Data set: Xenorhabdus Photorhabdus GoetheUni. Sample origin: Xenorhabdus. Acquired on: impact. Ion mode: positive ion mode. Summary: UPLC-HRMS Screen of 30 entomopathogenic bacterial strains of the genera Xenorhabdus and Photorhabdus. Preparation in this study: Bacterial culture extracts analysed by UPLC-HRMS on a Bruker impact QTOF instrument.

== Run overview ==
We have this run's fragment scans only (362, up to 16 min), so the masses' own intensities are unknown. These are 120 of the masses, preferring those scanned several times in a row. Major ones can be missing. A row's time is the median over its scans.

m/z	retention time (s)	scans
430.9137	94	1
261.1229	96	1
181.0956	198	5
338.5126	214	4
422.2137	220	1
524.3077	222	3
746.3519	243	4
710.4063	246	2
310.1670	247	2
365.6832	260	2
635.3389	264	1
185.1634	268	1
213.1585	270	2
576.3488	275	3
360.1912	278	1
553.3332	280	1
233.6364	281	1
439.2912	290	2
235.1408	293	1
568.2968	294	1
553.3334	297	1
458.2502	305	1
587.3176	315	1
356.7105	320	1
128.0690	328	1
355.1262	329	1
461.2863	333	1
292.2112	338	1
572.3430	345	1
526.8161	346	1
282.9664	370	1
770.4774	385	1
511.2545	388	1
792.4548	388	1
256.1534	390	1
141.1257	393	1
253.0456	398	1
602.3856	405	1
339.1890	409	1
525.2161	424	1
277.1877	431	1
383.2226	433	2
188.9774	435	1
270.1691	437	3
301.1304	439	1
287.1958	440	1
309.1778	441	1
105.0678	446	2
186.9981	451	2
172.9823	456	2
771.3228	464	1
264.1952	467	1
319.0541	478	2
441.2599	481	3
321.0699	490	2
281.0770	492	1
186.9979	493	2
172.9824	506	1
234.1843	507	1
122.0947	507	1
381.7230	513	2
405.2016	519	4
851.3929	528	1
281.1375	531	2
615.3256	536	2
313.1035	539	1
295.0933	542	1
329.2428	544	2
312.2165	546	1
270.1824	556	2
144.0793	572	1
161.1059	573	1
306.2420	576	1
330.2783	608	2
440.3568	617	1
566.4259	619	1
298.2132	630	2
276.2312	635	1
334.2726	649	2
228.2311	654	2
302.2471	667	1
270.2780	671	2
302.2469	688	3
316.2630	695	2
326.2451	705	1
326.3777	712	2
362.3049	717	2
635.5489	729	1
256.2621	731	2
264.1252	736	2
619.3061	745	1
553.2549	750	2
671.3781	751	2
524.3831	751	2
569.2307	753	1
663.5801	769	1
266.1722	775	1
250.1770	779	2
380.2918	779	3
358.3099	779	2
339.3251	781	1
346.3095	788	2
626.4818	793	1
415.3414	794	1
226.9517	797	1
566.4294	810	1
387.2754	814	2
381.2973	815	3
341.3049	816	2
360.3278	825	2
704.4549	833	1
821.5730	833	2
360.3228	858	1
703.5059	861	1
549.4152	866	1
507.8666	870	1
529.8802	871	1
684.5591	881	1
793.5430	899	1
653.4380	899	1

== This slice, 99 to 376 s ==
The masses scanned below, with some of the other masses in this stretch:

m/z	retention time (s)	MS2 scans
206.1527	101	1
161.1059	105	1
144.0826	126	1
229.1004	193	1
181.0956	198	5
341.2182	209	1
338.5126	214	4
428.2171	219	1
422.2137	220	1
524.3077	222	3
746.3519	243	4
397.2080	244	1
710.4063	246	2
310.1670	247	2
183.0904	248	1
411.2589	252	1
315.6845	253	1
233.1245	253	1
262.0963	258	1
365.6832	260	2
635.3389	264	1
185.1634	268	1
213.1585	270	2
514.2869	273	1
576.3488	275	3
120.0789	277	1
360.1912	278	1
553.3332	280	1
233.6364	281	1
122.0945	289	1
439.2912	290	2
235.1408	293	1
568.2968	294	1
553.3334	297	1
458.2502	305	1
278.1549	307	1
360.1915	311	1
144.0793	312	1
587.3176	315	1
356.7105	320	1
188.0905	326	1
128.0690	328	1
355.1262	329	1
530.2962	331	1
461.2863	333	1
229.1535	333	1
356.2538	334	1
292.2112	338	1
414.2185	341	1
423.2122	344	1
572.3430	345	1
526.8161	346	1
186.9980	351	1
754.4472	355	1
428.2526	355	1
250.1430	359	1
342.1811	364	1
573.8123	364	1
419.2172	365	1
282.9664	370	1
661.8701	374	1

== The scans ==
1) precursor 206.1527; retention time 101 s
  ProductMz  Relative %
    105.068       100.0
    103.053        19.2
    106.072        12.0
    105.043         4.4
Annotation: Peaks explained: 105.068 C8H9+, 103.053 C8H7+. Composition C13H20NO+; not identified further. Confidence 1.00.

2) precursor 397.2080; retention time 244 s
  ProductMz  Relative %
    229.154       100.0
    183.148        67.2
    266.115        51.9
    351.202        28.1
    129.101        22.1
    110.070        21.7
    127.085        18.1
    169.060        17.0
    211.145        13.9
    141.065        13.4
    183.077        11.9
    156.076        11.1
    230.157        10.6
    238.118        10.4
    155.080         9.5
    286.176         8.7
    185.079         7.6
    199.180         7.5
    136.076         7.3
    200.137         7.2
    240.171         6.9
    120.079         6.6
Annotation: Fragment formulas: 266.115 C17H16NO2+, 183.148 C10H19N2O+. Likely formula C18H28N4O6 ([M+H]+, ion C18H29N4O6+). Confidence 0.91. Likely class: Polypeptides.
Candidates for C18H28N4O6 [M+H]+, with the chance of each: CCC(C)C(NC(=O)C1CCCN1C(=O)CNC(=O)C1CCC(=O)N1)C(=O)O (in silico) 0.18; CC(C)CC(NC(=O)C1CCCN1C(=O)CNC(=O)C1CCC(=O)N1)C(=O)O (in silico) 0.05; something else 0.77

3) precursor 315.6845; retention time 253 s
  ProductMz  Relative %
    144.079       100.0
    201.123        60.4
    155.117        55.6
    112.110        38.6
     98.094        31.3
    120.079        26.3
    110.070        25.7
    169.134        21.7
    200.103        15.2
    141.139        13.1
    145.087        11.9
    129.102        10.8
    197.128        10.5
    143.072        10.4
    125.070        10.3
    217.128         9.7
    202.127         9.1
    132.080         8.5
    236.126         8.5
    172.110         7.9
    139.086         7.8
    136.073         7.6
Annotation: Fragments with one fitting formula: 112.110 C7H14N+, 98.094 C6H12N+. Formula: undetermined. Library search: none.

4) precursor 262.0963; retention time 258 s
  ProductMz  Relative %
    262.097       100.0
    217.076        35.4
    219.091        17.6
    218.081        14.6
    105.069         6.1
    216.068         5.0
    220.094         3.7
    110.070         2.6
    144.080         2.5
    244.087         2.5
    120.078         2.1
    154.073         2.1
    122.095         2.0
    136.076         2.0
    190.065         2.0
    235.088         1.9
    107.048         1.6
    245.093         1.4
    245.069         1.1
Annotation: Fragments: 219.091 C15H11N2+, 217.076 C15H9N2+. Likely formula C16H11N3O ([M+H]+, ion C16H12N3O+). Confidence 0.95.
Candidates for C16H11N3O [M+H]+, with the chance of each: 10H-indolo[3,2-b]quinoline-11-carboxamide, NC(=O)c1c2ccccc2nc2c1[nH]c1ccccc12 0.10; something else 0.90

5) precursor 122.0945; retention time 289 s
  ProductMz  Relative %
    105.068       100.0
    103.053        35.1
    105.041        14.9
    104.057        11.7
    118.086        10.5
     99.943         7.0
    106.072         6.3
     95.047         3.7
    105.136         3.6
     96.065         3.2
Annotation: Precursor loses NH3 to 105.068. Composition C8H12N+; not identified further. This scan alone may not settle the call. Confidence 0.90.

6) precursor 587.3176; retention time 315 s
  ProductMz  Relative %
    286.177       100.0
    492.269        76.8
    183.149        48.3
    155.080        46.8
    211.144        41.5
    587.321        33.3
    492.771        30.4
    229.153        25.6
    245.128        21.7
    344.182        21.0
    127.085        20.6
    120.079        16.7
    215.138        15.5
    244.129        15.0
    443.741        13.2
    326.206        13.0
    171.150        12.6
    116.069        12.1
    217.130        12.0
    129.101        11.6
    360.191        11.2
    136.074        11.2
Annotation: Likely formula C29H42N6O7 ([M+H]+, ion C29H43N6O7+). Confidence 0.89. Likely class: Polypeptides. This scan alone may not settle the call.
Candidates for C29H42N6O7 [M+H]+, with the chance of each: CC(C)CC(NC(=O)C1CCCN1C(=O)C(Cc1ccccc1)NC(=O)C1CCCN1C(=O)CN)C(=O)NCC(=O)O (in silico) 0.10; CCC(C)C(NC(=O)C1CCCN1C(=O)C(Cc1ccccc1)NC(=O)C1CCCN1C(=O)CN)C(=O)NCC(=O)O (in silico) 0.05; something else 0.85

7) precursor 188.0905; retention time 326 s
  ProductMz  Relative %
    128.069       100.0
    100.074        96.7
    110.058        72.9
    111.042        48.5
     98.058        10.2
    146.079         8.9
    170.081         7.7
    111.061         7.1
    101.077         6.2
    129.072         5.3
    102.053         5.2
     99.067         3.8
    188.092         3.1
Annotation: Fragments: 128.069 C6H10NO2+, 111.042 C6H7O2+, 110.058 C6H8NO+, 100.074 C5H10NO+. Composition C8H14NO4+; not identified further. Confidence 1.00.

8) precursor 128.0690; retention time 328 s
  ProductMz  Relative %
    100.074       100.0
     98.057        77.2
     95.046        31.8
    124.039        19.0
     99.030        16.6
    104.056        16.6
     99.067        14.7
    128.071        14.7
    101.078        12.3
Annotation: Precursor loses CO to 100.074, CH2O to 98.057. Best ion formula, uncertain: C6H10NO2+. This scan alone may not settle the call.

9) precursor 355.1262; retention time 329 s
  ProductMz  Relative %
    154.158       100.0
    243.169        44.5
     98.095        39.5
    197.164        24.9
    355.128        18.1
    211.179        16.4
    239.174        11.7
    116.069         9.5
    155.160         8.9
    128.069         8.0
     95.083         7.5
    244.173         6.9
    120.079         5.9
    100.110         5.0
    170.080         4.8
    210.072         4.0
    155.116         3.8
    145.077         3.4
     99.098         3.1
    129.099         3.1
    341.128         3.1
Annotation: Fragments with one fitting formula: 154.158 C10H20N+, 116.069 C5H10NO2+, 98.095 C6H12N+. Formula: undetermined. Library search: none.

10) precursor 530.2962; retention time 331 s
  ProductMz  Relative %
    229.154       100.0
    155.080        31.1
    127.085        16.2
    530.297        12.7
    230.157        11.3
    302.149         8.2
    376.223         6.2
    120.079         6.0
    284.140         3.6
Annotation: Peaks explained: 302.149 C16H20N3O3+, 155.080 C7H11N2O2+, 127.085 C6H11N2O+, 120.079 C8H10N+. Likely formula C27H39N5O6 ([M+H]+, ion C27H40N5O6+). Confidence 0.99. Likely class: Polypeptides.
Candidates for C27H39N5O6 [M+H]+, with the chance of each: CCC(C)C(NC(=O)C1CCCN1C(=O)C(Cc1ccccc1)NC(=O)C1CCCN1C(=O)CN)C(=O)O 0.49; CC(C)CC(NC(=O)C1CCCN1C(=O)C(Cc1ccccc1)NC(=O)C1CCCN1C(=O)CN)C(=O)O 0.21; something else 0.30

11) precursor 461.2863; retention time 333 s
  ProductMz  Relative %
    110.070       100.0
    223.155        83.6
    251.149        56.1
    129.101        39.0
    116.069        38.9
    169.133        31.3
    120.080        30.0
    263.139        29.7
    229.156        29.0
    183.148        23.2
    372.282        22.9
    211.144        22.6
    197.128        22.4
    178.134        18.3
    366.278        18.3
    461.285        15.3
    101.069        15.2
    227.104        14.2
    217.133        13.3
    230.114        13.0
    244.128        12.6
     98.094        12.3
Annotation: Fragments with one fitting formula: 116.069 C5H10NO2+, 101.069 C4H9N2O+, 98.094 C6H12N+. Candidate ion formulas, none certain: C23H37N6O4+, score 0.31. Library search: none.

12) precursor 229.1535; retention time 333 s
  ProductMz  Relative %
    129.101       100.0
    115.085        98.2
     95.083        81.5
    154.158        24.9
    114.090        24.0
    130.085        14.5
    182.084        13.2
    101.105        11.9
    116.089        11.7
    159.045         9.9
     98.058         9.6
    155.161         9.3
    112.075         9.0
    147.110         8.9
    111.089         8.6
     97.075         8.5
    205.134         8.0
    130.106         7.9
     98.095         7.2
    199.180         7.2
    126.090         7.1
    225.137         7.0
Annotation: Composition C11H21N2O3+; not identified further. Confidence 0.93.

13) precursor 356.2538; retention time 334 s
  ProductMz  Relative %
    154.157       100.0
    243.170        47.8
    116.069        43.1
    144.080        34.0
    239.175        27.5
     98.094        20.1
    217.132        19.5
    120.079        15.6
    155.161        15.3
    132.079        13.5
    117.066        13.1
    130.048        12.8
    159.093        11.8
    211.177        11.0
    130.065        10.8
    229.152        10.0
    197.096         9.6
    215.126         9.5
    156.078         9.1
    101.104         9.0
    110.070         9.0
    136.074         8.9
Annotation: Likely formula C18H33N3O4 ([M+H]+, ion C18H34N3O4+). Confidence 0.74. Likely class: Carboxylic acids and derivatives. This scan alone may not settle the call.

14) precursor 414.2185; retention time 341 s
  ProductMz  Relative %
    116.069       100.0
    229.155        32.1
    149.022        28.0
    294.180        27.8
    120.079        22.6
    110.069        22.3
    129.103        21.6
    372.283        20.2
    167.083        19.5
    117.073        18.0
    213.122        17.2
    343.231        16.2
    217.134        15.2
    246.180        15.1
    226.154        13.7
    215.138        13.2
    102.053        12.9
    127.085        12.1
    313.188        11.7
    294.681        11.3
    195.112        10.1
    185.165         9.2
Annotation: Fragments with one fitting formula: 129.103 C6H13N2O+, 116.069 C5H10NO2+, 102.053 C4H8NO2+. Candidate ion formulas, none certain: C23H32N3O2S+, score 0.17. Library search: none.

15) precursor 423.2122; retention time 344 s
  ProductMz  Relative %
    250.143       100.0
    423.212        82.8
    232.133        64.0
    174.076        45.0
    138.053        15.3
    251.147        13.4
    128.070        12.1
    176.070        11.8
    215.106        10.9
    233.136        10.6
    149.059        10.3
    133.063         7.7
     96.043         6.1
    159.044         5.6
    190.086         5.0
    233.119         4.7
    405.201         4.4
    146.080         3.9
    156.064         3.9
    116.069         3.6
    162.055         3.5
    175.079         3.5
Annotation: Best ion formula, uncertain: C21H31N2O7+. Another ion of the same compound would help confirm this. Confidence 0.53.

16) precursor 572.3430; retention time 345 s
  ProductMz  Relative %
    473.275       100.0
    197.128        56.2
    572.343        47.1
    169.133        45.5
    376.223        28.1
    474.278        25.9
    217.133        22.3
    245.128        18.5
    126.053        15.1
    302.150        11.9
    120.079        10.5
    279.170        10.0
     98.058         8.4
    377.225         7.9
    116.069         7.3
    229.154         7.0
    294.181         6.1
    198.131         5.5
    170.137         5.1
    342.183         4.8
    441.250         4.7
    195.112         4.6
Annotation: Fragments: 473.275 C25H37N4O5+, 197.128 C10H17N2O2+. [M+H]+ of C30H45N5O6; a weak lead is CC(C)CC(NC(=O)C(Cc1ccccc1)NC(=O)C1CCCN1C(=O)C1CCCN1C(=O)C(N)C(C)C)C(=O)O or something close to it. Confidence 0.55. Likely class: Polypeptides.

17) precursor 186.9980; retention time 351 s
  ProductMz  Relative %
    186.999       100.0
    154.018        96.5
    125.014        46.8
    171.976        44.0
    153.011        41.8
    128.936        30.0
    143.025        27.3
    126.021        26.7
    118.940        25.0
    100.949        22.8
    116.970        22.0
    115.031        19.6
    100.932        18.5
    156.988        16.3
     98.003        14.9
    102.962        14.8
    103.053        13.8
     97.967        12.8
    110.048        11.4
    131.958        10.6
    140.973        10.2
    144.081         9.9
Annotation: Precursor loses H2S to 153.011. Assigned product ions: 153.011 C6H5N2OS+, 143.025 C5H7N2OS+, 125.014 C5H5N2S+. Likely formula C6H6N2OS2 ([M+H]+, ion C6H7N2OS2+). Confidence 0.77.

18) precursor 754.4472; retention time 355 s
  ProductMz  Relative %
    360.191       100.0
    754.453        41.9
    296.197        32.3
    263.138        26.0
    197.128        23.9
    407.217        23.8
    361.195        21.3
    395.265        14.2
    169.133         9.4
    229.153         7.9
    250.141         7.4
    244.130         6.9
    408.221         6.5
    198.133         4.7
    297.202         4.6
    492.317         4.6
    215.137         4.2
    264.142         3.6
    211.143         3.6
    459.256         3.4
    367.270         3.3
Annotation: Assigned product ions: 197.128 C10H17N2O2+, 169.133 C9H17N2O+. Likely formula C39H59N7O8 ([M+H]+, ion C39H60N7O8+). Confidence 0.86. Likely class: Polypeptides.
Candidates for C39H59N7O8 [M+H]+, with the chance of each: CC(C)C(N)C(=O)N1CCCC1C(=O)NC(C(=O)NC(C(=O)N1CCCC1C(=O)N1CCCC1C(=O)NC(Cc1ccccc1)C(=O)O)C(C)C)C(C)C (in silico) 0.12; something else 0.88

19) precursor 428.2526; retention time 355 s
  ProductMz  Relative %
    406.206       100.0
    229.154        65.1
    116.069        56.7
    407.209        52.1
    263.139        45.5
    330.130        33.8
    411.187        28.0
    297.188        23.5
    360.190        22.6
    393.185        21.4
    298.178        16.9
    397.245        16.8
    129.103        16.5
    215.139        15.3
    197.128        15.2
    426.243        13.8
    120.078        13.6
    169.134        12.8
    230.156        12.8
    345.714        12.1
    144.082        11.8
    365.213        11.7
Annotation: Precursor loses C5H8 to 360.190. Fragments with one fitting formula: 169.134 C9H17N2O+, 116.069 C5H10NO2+. Formula: undetermined. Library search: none.

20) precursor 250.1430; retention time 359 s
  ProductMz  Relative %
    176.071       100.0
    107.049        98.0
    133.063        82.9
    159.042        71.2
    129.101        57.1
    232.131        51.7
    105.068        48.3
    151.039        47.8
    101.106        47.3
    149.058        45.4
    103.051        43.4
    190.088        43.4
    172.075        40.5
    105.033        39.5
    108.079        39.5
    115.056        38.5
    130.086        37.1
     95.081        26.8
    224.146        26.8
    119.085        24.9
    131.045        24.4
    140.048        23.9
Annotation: Fragments: 232.131 C14H18NO2+, 176.071 C10H10NO2+, 151.039 C8H7O3+, 133.063 C9H9O+, 107.049 C7H7O+, 105.068 C8H9+. Composition C14H20NO3+; not identified further. Confidence 0.95.

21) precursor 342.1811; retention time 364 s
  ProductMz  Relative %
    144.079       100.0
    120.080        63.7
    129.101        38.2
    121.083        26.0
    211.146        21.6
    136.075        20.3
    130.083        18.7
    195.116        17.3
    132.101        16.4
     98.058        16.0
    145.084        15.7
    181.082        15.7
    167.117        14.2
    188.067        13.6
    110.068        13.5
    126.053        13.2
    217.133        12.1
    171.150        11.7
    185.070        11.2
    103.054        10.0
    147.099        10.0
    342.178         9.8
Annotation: Candidate ion formulas, none certain: C19H24N3O3+, score 0.27. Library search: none.

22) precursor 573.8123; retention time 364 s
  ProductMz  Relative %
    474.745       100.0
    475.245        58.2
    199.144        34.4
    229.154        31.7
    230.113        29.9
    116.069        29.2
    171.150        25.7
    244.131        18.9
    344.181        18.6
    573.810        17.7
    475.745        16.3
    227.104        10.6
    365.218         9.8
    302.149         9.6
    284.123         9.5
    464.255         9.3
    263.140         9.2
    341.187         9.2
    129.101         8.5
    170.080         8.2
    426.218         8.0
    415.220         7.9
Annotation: Fragments with one fitting formula: 116.069 C5H10NO2+. Formula: undetermined. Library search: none.

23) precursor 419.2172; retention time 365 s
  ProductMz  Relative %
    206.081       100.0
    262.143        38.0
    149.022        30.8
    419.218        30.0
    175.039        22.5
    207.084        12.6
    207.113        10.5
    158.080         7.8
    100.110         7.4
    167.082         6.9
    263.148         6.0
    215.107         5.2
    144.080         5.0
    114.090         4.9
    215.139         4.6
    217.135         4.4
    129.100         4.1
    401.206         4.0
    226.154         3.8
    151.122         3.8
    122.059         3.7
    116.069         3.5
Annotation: Fragments with one fitting formula: 100.110 C6H14N+. Candidate ion formulas, none certain: C22H31N2O6+, score 0.36; C19H35N2O6S+, score 0.20. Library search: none.

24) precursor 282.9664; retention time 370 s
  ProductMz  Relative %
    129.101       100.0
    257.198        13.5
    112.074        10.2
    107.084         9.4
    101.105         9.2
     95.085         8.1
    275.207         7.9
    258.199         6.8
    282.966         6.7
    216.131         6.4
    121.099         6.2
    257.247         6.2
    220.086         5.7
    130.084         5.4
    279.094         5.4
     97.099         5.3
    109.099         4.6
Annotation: Formula: undetermined. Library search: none.

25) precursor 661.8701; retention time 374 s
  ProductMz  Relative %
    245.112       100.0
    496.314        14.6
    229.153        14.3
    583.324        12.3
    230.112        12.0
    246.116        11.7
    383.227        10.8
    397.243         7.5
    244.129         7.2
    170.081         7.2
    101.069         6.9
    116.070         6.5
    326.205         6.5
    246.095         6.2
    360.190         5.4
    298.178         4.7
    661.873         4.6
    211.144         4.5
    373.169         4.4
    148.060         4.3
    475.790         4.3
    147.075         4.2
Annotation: Fragments with one fitting formula: 116.070 C5H10NO2+, 101.069 C4H9N2O+. Formula: undetermined. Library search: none.

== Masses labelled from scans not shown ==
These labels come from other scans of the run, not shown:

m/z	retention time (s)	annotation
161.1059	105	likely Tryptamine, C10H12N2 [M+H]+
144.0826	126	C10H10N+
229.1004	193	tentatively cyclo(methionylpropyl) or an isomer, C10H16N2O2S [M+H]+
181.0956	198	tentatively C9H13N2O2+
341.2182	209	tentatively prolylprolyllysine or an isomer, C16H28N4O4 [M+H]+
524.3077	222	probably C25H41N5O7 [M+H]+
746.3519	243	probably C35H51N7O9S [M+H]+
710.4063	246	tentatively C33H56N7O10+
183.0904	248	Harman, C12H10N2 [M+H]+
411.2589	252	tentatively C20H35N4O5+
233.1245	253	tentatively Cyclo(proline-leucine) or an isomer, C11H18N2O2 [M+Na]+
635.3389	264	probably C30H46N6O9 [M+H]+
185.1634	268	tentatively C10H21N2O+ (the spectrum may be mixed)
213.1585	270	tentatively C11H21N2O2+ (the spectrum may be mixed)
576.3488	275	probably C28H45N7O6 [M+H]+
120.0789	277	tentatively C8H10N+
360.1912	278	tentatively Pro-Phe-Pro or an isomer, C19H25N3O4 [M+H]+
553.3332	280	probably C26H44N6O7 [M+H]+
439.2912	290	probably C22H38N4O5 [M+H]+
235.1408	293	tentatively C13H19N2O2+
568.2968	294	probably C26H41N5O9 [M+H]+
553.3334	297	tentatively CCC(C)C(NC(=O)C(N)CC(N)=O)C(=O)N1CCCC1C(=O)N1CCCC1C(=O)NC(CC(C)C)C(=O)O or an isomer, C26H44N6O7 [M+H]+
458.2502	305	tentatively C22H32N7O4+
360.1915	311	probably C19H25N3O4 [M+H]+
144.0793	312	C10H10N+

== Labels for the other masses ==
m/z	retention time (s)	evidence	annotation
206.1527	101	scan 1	C13H20NO+
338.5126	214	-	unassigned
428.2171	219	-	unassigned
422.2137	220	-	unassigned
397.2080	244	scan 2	probably C18H28N4O6 [M+H]+
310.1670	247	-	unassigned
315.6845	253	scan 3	unassigned
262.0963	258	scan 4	probably C16H11N3O [M+H]+
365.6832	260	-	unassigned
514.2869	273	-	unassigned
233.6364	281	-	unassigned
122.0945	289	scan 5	probably C8H12N+
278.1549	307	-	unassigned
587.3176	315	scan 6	probably C29H42N6O7 [M+H]+
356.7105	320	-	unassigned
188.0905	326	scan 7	C8H14NO4+
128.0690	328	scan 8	tentatively C6H10NO2+
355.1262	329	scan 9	unassigned
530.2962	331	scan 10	probably C27H39N5O6 [M+H]+
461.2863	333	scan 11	unassigned
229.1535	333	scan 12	C11H21N2O3+
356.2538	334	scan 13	probably C18H33N3O4 [M+H]+
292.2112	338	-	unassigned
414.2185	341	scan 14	unassigned
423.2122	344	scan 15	tentatively C21H31N2O7+
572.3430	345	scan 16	tentatively CC(C)CC(NC(=O)C(Cc1ccccc1)NC(=O)C1CCCN1C(=O)C1CCCN1C(=O)C(N)C(C)C)C(=O)O or an isomer, C30H45N5O6 [M+H]+
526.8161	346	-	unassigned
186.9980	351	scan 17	probably C6H6N2OS2 [M+H]+
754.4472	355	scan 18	probably C39H59N7O8 [M+H]+
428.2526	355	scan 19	unassigned
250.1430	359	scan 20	C14H20NO3+
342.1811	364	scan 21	unassigned
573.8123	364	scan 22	unassigned
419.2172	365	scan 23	unassigned
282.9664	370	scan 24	unassigned
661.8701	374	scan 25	unassigned